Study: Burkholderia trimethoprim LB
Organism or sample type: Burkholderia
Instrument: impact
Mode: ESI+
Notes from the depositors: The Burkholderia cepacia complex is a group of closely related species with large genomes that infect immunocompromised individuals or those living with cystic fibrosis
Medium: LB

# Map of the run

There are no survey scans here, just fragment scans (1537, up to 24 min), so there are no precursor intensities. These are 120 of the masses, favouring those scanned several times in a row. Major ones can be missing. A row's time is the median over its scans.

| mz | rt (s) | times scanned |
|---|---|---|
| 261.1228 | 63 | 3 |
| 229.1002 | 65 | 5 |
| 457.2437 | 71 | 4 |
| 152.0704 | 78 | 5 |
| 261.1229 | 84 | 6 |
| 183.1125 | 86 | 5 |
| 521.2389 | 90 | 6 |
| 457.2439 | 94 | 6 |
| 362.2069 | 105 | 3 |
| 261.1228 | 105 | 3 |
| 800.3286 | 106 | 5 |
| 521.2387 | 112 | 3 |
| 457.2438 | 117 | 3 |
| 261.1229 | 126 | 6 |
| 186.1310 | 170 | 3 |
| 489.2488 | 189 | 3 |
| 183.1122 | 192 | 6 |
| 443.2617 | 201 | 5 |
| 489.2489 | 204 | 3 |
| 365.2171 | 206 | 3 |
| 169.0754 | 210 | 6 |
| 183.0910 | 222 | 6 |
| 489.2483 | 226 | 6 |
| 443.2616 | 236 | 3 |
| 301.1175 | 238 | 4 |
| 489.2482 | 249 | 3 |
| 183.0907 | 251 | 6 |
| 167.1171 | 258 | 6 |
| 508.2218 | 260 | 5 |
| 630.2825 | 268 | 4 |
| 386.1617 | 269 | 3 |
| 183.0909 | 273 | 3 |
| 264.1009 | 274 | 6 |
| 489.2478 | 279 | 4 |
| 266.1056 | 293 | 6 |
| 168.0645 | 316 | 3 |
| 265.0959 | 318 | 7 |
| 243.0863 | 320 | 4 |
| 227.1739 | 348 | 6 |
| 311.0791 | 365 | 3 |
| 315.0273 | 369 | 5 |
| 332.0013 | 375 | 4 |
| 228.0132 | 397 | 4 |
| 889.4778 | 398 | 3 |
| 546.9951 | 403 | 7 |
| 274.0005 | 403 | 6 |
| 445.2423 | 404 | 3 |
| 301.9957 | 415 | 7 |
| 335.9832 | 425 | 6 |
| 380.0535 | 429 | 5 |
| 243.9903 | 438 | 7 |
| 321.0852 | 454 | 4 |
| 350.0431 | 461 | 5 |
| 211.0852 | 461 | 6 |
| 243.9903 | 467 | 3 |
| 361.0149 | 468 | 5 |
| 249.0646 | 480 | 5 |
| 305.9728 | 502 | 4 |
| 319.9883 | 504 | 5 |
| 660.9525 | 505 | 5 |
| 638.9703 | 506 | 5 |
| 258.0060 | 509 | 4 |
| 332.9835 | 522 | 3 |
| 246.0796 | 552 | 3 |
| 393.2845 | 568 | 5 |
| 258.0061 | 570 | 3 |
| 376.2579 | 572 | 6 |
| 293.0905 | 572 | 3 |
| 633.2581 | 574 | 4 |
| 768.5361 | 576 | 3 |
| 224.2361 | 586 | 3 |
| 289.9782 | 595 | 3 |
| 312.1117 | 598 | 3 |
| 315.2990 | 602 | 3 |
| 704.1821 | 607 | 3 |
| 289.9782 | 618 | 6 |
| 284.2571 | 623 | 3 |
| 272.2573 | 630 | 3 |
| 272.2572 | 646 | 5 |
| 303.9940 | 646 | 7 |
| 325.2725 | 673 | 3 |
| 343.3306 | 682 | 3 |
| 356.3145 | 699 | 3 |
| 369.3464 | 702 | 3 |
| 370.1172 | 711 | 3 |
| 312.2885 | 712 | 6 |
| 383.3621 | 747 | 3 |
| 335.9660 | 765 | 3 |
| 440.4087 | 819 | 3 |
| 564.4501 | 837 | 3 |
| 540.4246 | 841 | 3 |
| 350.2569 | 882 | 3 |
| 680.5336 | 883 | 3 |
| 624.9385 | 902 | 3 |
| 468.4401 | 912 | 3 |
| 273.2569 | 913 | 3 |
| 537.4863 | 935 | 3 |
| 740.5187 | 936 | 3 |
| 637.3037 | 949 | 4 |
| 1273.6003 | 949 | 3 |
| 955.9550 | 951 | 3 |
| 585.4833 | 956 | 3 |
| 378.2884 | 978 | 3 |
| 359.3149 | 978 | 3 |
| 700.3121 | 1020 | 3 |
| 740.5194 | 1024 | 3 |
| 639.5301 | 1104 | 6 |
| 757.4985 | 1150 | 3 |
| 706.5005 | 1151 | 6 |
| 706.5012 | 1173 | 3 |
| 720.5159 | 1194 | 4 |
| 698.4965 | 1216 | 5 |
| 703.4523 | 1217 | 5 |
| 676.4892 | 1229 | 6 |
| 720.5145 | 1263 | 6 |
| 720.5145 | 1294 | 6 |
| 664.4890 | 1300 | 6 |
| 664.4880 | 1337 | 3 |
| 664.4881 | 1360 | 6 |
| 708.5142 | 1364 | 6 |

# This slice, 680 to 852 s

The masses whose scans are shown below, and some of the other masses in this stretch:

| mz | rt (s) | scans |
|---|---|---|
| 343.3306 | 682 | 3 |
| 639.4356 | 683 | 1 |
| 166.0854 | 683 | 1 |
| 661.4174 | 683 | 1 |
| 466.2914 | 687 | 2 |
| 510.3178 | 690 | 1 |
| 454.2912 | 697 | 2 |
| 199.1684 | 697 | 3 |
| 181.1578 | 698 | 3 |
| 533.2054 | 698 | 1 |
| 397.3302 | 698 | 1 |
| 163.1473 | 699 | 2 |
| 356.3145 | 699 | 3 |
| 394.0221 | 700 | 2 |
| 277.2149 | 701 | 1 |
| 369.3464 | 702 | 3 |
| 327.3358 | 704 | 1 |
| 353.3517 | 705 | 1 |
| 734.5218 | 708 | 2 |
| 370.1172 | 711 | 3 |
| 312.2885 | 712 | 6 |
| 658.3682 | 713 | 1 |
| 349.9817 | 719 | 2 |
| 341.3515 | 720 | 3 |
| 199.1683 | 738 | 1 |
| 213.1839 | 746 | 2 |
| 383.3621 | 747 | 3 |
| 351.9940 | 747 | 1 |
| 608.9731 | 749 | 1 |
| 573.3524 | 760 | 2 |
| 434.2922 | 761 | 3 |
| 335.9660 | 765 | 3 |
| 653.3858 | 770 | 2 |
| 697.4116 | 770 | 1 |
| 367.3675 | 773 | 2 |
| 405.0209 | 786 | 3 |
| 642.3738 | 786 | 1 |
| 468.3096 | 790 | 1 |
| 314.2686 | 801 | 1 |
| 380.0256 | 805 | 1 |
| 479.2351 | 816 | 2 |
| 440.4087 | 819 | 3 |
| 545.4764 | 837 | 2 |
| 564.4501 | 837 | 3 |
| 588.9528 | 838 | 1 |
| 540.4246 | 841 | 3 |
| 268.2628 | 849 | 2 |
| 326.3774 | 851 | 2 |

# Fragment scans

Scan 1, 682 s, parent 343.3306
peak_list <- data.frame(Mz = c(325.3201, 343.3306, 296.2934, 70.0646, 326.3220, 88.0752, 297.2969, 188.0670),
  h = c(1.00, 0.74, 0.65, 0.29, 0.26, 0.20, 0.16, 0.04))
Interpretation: Composition C20H43N2O2+; not identified further.
Annotated peaks: 343.3306 = precursor; 325.3201 = C20H41N2O+ (H2O lost); 296.2934 = C19H38NO+ (CH5NO lost); 88.0752 = C4H10NO+; 70.0646 = C4H8N+

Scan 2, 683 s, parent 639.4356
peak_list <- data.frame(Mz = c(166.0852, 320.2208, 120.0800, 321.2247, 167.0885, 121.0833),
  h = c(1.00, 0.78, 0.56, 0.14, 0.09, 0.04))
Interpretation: Composition C38H59N2O6+; not identified further. Likely class: Carboxylic acids and derivatives.
Annotated peaks: 320.2208 = C19H30NO3+; 166.0852 = C9H12NO2+; 120.0800 = C8H10N+

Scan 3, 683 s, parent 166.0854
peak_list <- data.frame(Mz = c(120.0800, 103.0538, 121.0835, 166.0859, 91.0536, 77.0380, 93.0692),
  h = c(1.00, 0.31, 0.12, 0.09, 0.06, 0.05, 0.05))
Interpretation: Phenylalanine, C9H11NO2, [M+H]+, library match (level 2). SMILES NC(Cc1ccccc1)C(=O)O.
Annotated peaks: 166.0859 = precursor; 120.0800 = C8H10N+ phenylalanine immonium; 103.0538 = C8H7+ (CH5NO2 lost); 93.0692 = C7H9+ (C2H3NO2 lost); 91.0536 = C7H7+ benzyl/tropylium; 77.0380 = C6H5+ phenyl

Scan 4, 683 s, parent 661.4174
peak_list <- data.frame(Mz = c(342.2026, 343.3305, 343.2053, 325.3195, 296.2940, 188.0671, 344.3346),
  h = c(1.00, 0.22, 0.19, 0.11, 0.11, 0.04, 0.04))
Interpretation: Composition C38H58N2NaO6+; not identified further. Likely class: Carboxylic acids and derivatives.
Annotated peaks: 343.3305 = C20H43N2O2+; 342.2026 = C19H29NNaO3+; 325.3195 = C20H41N2O+; 296.2940 = C19H38NO+; 188.0671 = C9H11NNaO2+

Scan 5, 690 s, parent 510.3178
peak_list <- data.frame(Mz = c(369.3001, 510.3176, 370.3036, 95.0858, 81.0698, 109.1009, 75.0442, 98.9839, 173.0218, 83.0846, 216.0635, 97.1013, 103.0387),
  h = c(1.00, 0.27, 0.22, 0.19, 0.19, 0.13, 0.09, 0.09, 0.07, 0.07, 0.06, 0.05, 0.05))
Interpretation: Composition C24H49NO8P+; not identified further. Likely class: Glycerophospholipids.
Annotated peaks: 510.3176 = precursor; 369.3001 = C22H41O4+; 216.0635 = C5H15NO6P+; 173.0218 = C3H10O6P+; 109.1009 = C8H13+; 103.0387 = C4H7O3+; 98.9839 = H4O4P+; 97.1013 = C7H13+; 95.0858 = C7H11+; 83.0846 = C6H11+; 81.0698 = C6H9+; 75.0442 = C3H7O2+

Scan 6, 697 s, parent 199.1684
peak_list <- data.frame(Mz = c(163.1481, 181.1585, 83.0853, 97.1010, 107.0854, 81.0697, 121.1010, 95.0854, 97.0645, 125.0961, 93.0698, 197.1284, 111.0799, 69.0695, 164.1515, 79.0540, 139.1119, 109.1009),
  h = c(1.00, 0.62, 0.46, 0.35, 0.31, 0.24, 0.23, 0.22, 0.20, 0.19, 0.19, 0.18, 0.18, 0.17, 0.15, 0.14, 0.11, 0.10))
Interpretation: Composition C12H23O2+; not identified further. Likely class: Lactones.
Annotated peaks: 181.1585 = C12H21O+ (H2O lost); 163.1481 = C12H19+ (2 H2O lost); 139.1119 = C9H15O+ (C3H8O lost); 125.0961 = C8H13O+ (C4H10O lost); 121.1010 = C9H13+; 111.0799 = C7H11O+ (C5H12O lost); 109.1009 = C8H13+ (C4H10O2 lost); 107.0854 = C8H11+; 97.1010 = C7H13+; 97.0645 = C6H9O+; 95.0854 = C7H11+; 93.0698 = C7H9+; 83.0853 = C6H11+; 81.0697 = C6H9+; 79.0540 = C6H7+; 69.0695 = C5H9+

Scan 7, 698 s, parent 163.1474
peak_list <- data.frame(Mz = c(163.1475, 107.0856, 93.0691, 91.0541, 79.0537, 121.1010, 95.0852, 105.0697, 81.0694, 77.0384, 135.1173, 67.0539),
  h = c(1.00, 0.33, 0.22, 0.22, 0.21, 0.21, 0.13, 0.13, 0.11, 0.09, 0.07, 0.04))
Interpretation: Composition C12H19+; not identified further. May be an in-source fragment.
Annotated peaks: 163.1475 = precursor; 135.1173 = C10H15+ (C2H4 lost); 121.1010 = C9H13+ (C3H6 lost); 107.0856 = C8H11+ (C4H8 lost); 105.0697 = C8H9+ (C4H10 lost); 95.0852 = C7H11+ (C5H8 lost); 93.0691 = C7H9+ (C5H10 lost); 91.0541 = C7H7+ (C5H12 lost); 81.0694 = C6H9+ (C6H10 lost); 79.0537 = C6H7+ (C6H12 lost); 77.0384 = C6H5+ (C6H14 lost); 67.0539 = C5H7+ (C7H12 lost)

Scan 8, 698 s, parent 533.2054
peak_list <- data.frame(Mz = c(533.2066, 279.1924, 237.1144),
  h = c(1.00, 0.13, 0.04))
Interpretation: Ion formula probably C29H35NaO6P+. Another ion of the same compound would help confirm this.
Annotated peaks: 533.2066 = precursor; 279.1924 = C15H28NaO3+

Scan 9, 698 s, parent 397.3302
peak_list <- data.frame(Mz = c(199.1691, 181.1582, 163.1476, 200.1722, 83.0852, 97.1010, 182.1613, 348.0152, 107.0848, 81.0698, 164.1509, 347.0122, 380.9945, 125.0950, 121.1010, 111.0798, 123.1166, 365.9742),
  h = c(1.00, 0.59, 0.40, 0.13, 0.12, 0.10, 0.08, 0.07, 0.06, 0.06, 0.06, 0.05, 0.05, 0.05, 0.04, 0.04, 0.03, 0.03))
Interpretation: Composition C24H45O4+; not identified further. Likely class: Lactones.
Annotated peaks: 199.1691 = C12H23O2+; 181.1582 = C12H21O+; 163.1476 = C12H19+; 125.0950 = C8H13O+; 121.1010 = C9H13+; 107.0848 = C8H11+; 97.1010 = C7H13+; 83.0852 = C6H11+; 81.0698 = C6H9+

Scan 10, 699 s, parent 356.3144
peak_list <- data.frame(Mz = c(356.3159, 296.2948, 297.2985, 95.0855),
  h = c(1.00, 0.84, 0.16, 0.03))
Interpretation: C21H42NO3+; most likely C21H41NO3 as [M+H]+. No structure assigned.
Annotated peaks: 356.3159 = precursor; 296.2948 = C19H38NO+ (C2H4O2 lost)

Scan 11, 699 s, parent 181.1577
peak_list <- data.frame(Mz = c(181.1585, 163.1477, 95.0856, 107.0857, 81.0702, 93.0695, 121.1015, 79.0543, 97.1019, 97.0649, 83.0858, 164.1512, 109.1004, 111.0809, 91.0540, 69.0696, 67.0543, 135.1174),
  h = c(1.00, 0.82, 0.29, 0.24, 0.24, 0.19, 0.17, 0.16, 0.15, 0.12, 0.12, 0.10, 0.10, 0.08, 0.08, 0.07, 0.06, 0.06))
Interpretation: Composition C12H21O+; not identified further.
Annotated peaks: 181.1585 = precursor; 163.1477 = C12H19+ (H2O lost); 135.1174 = C10H15+ (C2H6O lost); 121.1015 = C9H13+ (C3H8O lost); 111.0809 = C7H11O+ (C5H10 lost); 109.1004 = C8H13+ (C4H8O lost); 107.0857 = C8H11+ (C4H10O lost); 97.1019 = C7H13+ (C5H8O lost); 97.0649 = C6H9O+ (C6H12 lost); 95.0856 = C7H11+ (C5H10O lost); 93.0695 = C7H9+ (C5H12O lost); 91.0540 = C7H7+; 83.0858 = C6H11+ (C6H10O lost); 81.0702 = C6H9+; 79.0543 = C6H7+; 69.0696 = C5H9+; 67.0543 = C5H7+

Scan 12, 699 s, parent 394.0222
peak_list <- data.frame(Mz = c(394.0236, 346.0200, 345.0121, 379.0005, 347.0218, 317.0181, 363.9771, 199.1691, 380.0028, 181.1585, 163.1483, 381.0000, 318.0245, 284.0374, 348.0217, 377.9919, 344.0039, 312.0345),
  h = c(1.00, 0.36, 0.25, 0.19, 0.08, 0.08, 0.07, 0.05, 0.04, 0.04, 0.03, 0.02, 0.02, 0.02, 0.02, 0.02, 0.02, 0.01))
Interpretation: Precursor loses CH4S to 346.0200. By mass alone: 163.1483 C12H19+. Ranked ion formulas (unconfirmed): C16H12NO9S+, score 0.33. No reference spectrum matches.

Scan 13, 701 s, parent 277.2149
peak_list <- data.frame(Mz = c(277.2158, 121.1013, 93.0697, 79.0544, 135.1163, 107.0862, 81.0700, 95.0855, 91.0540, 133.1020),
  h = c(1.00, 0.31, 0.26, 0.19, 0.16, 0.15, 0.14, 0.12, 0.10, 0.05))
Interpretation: Composition C18H29O2+; not identified further. Likely class: Fatty Acyls.
Annotated peaks: 277.2158 = precursor; 135.1163 = C10H15+; 133.1020 = C10H13+; 121.1013 = C9H13+; 107.0862 = C8H11+; 95.0855 = C7H11+; 93.0697 = C7H9+; 91.0540 = C7H7+; 81.0700 = C6H9+; 79.0544 = C6H7+

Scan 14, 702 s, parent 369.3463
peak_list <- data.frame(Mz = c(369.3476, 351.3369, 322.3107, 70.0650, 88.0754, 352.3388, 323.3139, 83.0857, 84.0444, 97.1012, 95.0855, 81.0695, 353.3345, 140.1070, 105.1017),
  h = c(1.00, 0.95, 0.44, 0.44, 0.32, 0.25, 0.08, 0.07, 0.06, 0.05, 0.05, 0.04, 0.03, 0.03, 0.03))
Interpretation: C22H45N2O2+; most likely C22H44N2O2 as [M+H]+. No structure assigned.
Annotated peaks: 369.3476 = precursor; 351.3369 = C22H43N2O+ (H2O lost); 322.3107 = C21H40NO+ (CH5NO lost); 97.1012 = C7H13+; 95.0855 = C7H11+; 88.0754 = C4H10NO+; 84.0444 = C4H6NO+; 83.0857 = C6H11+; 70.0650 = C4H8N+

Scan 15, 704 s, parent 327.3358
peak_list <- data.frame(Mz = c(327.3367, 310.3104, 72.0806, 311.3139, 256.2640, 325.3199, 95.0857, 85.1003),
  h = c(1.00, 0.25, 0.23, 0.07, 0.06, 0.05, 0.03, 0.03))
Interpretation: Tentative: palmitoylputrescine (C20H42N2O, [M+H]+), CCCCCCCCCCCCCCCC(=O)NCCCCN, or a close isomer. Chain isomers are possible. Compound class: Lipids and lipid-like molecules > Fatty Acyls.
Annotated peaks: 327.3367 = precursor; 310.3104 = C20H40NO+ (NH3 lost); 256.2640 = C16H34NO+ (C4H9N lost); 95.0857 = C7H11+; 85.1003 = C6H13+; 72.0806 = C4H10N+

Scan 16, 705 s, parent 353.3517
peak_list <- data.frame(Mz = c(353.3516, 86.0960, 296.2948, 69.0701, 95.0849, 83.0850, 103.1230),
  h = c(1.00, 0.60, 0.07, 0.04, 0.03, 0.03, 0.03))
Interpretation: C22H45N2O+; most likely C22H44N2O as [M+H]+. No structure assigned.
Annotated peaks: 353.3516 = precursor; 296.2948 = C19H38NO+ (C3H7N lost); 103.1230 = C5H15N2+; 95.0849 = C7H11+; 86.0960 = C5H12N+; 83.0850 = C6H11+; 69.0701 = C5H9+

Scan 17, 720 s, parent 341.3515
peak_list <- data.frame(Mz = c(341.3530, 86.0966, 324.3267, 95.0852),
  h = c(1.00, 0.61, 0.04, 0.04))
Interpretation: C21H45N2O+; most likely C21H44N2O as [M+H]+. No structure assigned.
Possible structures for C21H44N2O [M+H]+ (probability): N-(5-aminopentyl)hexadecanamide, CCCCCCCCCCCCCCCC(=O)NCCCCCN (in silico) (0.11); none of these (0.89)
Annotated peaks: 341.3530 = precursor; 324.3267 = C21H42NO+ (NH3 lost); 95.0852 = C7H11+; 86.0966 = C5H12N+

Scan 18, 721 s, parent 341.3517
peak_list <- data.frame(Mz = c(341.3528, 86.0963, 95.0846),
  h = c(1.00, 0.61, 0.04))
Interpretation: Composition C21H45N2O+; not identified further.
Annotated peaks: 341.3528 = precursor; 95.0846 = C7H11+; 86.0963 = C5H12N+

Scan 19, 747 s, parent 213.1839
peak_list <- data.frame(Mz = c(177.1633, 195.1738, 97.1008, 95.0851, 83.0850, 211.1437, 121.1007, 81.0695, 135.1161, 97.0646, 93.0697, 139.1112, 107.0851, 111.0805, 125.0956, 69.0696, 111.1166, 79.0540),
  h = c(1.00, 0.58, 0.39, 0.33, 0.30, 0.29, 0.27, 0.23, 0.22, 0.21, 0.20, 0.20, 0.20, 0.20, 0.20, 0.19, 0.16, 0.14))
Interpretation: Level 3: C13H24O2 | [M+H]+ | delta-Tridecalactone or isomer | CCCCCCCCC1CCCC(=O)O1. (Organoheterocyclic compounds / Lactones).
Annotated peaks: 195.1738 = C13H23O+ (H2O lost); 177.1633 = C13H21+ (2 H2O lost); 139.1112 = C9H15O+ (C4H10O lost); 135.1161 = C10H15+; 125.0956 = C8H13O+ (C5H12O lost); 111.1166 = C8H15+; 107.0851 = C8H11+; 97.1008 = C7H13+; 95.0851 = C7H11+; 93.0697 = C7H9+; 83.0850 = C6H11+; 81.0695 = C6H9+

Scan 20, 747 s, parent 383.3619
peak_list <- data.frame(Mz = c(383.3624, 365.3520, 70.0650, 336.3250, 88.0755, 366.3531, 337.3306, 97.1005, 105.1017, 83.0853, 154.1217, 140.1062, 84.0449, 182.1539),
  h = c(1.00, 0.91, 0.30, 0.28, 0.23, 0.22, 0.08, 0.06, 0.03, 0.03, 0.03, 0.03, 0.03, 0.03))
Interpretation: C23H47N2O2+; most likely C23H46N2O2 as [M+H]+. No structure assigned.
Annotated peaks: 383.3624 = precursor; 365.3520 = C23H45N2O+ (H2O lost); 336.3250 = C22H42NO+ (CH5NO lost); 97.1005 = C7H13+; 88.0755 = C4H10NO+; 70.0650 = C4H8N+

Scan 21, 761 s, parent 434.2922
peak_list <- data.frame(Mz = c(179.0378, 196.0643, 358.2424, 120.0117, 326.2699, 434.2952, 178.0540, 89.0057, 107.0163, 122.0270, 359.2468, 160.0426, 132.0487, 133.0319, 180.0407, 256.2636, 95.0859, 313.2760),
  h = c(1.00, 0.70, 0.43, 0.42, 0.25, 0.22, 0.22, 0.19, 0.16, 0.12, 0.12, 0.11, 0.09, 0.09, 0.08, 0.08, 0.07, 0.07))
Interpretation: C22H44NO5S+; most likely C22H43NO5S as [M+H]+. No structure assigned.
Possible structures for C22H43NO5S [M+H]+ (probability): CCCCCCCCCCCCCCCC(=O)NC(CSCC(O)CO)C(=O)O (0.50); CCCCCCCCCCCCCCCC(=O)NC(CSC(CO)CO)C(=O)O (0.09); none of these (0.41)
Annotated peaks: 434.2952 = precursor; 358.2424 = C19H36NO3S+ (C3H8O2 lost); 326.2699 = C19H36NO3+; 256.2636 = C16H34NO+; 196.0643 = C6H14NO4S+; 179.0378 = C6H11O4S+; 178.0540 = C6H12NO3S+; 160.0426 = C6H10NO2S+; 133.0319 = C5H9O2S+; 132.0487 = C5H10NOS+; 122.0270 = C3H8NO2S+; 120.0117 = C3H6NO2S+; 107.0163 = C3H7O2S+; 95.0859 = C7H11+; 89.0057 = C3H5OS+

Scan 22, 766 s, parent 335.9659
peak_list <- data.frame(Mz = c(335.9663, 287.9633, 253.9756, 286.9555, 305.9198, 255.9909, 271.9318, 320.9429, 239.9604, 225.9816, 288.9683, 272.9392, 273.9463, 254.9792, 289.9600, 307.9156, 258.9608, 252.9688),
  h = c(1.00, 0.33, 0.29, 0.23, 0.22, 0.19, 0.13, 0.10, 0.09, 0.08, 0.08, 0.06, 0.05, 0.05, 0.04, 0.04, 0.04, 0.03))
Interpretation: Likely inorganic or metal-containing ion.

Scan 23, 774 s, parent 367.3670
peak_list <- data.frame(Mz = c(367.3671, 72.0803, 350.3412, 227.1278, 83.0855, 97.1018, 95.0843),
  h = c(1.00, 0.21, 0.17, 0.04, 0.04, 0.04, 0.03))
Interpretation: [M+H]+ of FA 19:1 amide of putrescine, C23H46N2O.
Annotated peaks: 367.3671 = precursor; 350.3412 = C23H44NO+ (NH3 lost); 97.1018 = C7H13+; 83.0855 = C6H11+; 72.0803 = C4H10N+

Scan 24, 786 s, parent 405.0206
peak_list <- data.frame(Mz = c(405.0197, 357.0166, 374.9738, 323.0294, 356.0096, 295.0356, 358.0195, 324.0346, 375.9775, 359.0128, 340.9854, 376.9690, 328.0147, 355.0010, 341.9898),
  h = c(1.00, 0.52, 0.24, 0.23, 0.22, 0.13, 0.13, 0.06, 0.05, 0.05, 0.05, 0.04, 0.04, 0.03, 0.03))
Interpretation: Ranked ion formulas (unconfirmed): C17H13N2O6S2+, score 0.12. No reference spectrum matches.

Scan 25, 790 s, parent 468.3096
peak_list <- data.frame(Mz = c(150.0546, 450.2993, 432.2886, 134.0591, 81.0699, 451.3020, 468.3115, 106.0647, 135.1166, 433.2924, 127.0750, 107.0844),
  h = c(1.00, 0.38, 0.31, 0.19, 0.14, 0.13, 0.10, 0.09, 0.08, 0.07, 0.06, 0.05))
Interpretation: C29H42NO4+; most likely C29H41NO4 as [M+H]+. No structure assigned. Likely class: Prenol lipids.
Possible structures for C29H41NO4 [M+H]+ (probability): Xanthomonic acid, CC(=CCCC(C)=CCc1cc(C(=O)O)ccc1N)CCC=C(C)CCC=C(C)CCC(=O)O (0.48); none of these (0.52)
Annotated peaks: 468.3115 = precursor; 450.2993 = C29H40NO3+ (H2O lost); 432.2886 = C29H38NO2+ (2 H2O lost); 150.0546 = C8H8NO2+; 135.1166 = C10H15+; 134.0591 = C8H8NO+; 127.0750 = C7H11O2+; 106.0647 = C7H8N+; 81.0699 = C6H9+

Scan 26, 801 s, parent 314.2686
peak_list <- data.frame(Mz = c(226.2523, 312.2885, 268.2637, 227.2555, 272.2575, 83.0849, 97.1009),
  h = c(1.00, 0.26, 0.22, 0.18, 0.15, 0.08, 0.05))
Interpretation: Tentatively 2-acetamidohexadecanoic acid, CCCCCCCCCCCCCCC(NC(C)=O)C(=O)O or a related isomer (C18H35NO3, [M+H]+). Likely class: Carboxylic acids and derivatives.
Annotated peaks: 272.2575 = C16H34NO2+ (C2H2O lost); 268.2637 = C17H34NO+ (CH2O2 lost); 226.2523 = C15H32N+ (C3H4O3 lost); 97.1009 = C7H13+; 83.0849 = C6H11+

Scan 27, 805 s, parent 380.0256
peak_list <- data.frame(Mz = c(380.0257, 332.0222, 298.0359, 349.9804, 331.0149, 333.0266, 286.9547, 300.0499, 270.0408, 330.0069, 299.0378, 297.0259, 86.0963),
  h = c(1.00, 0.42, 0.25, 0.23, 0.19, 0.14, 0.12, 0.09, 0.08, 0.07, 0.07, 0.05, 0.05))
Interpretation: Precursor loses CH4S to 332.0222. By mass alone: 86.0963 C5H12N+. Ranked ion formulas (unconfirmed): C16H14NO6S2+, score 0.26. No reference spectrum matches.

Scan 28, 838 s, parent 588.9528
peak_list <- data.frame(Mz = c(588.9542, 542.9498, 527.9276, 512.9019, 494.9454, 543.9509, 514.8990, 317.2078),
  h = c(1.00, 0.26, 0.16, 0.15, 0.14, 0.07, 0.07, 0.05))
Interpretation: Likely inorganic or metal-containing ion.

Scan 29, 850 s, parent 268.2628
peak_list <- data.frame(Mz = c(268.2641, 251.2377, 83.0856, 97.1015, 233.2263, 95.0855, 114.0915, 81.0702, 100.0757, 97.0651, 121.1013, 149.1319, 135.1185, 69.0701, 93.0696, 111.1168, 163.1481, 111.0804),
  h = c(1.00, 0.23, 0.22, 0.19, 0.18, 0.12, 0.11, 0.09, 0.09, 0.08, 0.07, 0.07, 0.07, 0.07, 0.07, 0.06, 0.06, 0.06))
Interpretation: A weak lead: FA 17:1 amide, C17H33NO, [M+H]+.
Annotated peaks: 268.2641 = precursor; 251.2377 = C17H31O+ (NH3 lost); 233.2263 = C17H29+ (H2O + NH3 lost); 121.1013 = C9H13+; 114.0915 = C6H12NO+; 111.1168 = C8H15+; 111.0804 = C7H11O+; 100.0757 = C5H10NO+; 97.1015 = C7H13+; 97.0651 = C6H9O+; 95.0855 = C7H11+; 93.0696 = C7H9+; 83.0856 = C6H11+; 81.0702 = C6H9+; 69.0701 = C5H9+

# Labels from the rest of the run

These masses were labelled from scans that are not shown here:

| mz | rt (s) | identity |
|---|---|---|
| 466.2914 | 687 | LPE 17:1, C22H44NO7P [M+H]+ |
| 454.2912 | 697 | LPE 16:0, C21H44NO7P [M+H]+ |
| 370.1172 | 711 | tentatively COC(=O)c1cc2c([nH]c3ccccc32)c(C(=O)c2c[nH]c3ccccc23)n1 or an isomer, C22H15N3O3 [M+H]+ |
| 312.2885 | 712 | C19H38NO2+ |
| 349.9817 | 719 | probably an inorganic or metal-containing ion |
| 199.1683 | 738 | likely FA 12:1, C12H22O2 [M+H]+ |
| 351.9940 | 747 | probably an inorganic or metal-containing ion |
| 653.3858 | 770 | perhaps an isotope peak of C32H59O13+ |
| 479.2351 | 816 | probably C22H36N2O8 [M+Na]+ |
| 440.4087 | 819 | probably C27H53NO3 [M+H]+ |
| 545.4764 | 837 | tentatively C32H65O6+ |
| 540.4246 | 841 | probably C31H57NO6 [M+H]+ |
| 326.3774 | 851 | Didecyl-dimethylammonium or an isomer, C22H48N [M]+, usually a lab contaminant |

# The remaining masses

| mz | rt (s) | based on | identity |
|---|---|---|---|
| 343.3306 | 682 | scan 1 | C20H43N2O2+ |
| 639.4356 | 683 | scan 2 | C38H59N2O6+ |
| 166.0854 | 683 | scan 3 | putatively Phenylalanine, C9H11NO2 [M+H]+ |
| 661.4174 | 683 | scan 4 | C38H58N2NaO6+ |
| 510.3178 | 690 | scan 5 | C24H49NO8P+ |
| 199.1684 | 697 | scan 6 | C12H23O2+ |
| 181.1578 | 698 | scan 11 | C12H21O+ |
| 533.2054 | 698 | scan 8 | tentatively C29H35NaO6P+ |
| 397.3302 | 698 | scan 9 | C24H45O4+ |
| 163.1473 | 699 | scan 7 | C12H19+ |
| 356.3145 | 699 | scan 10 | probably C21H41NO3 [M+H]+ |
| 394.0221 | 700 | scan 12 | not assigned |
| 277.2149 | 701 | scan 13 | C18H29O2+ |
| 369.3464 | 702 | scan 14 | probably C22H44N2O2 [M+H]+ |
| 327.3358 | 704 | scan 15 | tentatively palmitoylputrescine or an isomer, C20H42N2O [M+H]+ |
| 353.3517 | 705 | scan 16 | probably C22H44N2O [M+H]+ |
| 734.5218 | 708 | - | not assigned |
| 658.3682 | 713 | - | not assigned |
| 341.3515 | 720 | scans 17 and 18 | probably C21H44N2O [M+H]+ |
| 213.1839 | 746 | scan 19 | tentatively delta-Tridecalactone or an isomer, C13H24O2 [M+H]+ |
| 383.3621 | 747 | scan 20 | probably C23H46N2O2 [M+H]+ |
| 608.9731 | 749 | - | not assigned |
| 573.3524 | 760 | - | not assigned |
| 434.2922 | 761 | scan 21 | probably C22H43NO5S [M+H]+ |
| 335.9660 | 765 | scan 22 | probably an inorganic or metal-containing ion |
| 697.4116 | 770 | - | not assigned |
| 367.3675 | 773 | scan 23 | FA 19:1 amide of putrescine, C23H46N2O [M+H]+ |
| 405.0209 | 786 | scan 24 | not assigned |
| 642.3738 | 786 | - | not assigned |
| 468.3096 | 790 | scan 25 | probably C29H41NO4 [M+H]+ |
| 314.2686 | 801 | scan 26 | tentatively 2-acetamidohexadecanoic acid or an isomer, C18H35NO3 [M+H]+ |
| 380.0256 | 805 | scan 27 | not assigned |
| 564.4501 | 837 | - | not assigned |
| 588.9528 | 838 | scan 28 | probably an inorganic or metal-containing ion |
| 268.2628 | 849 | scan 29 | tentatively FA 17:1 amide, C17H33NO [M+H]+, usually a lab contaminant |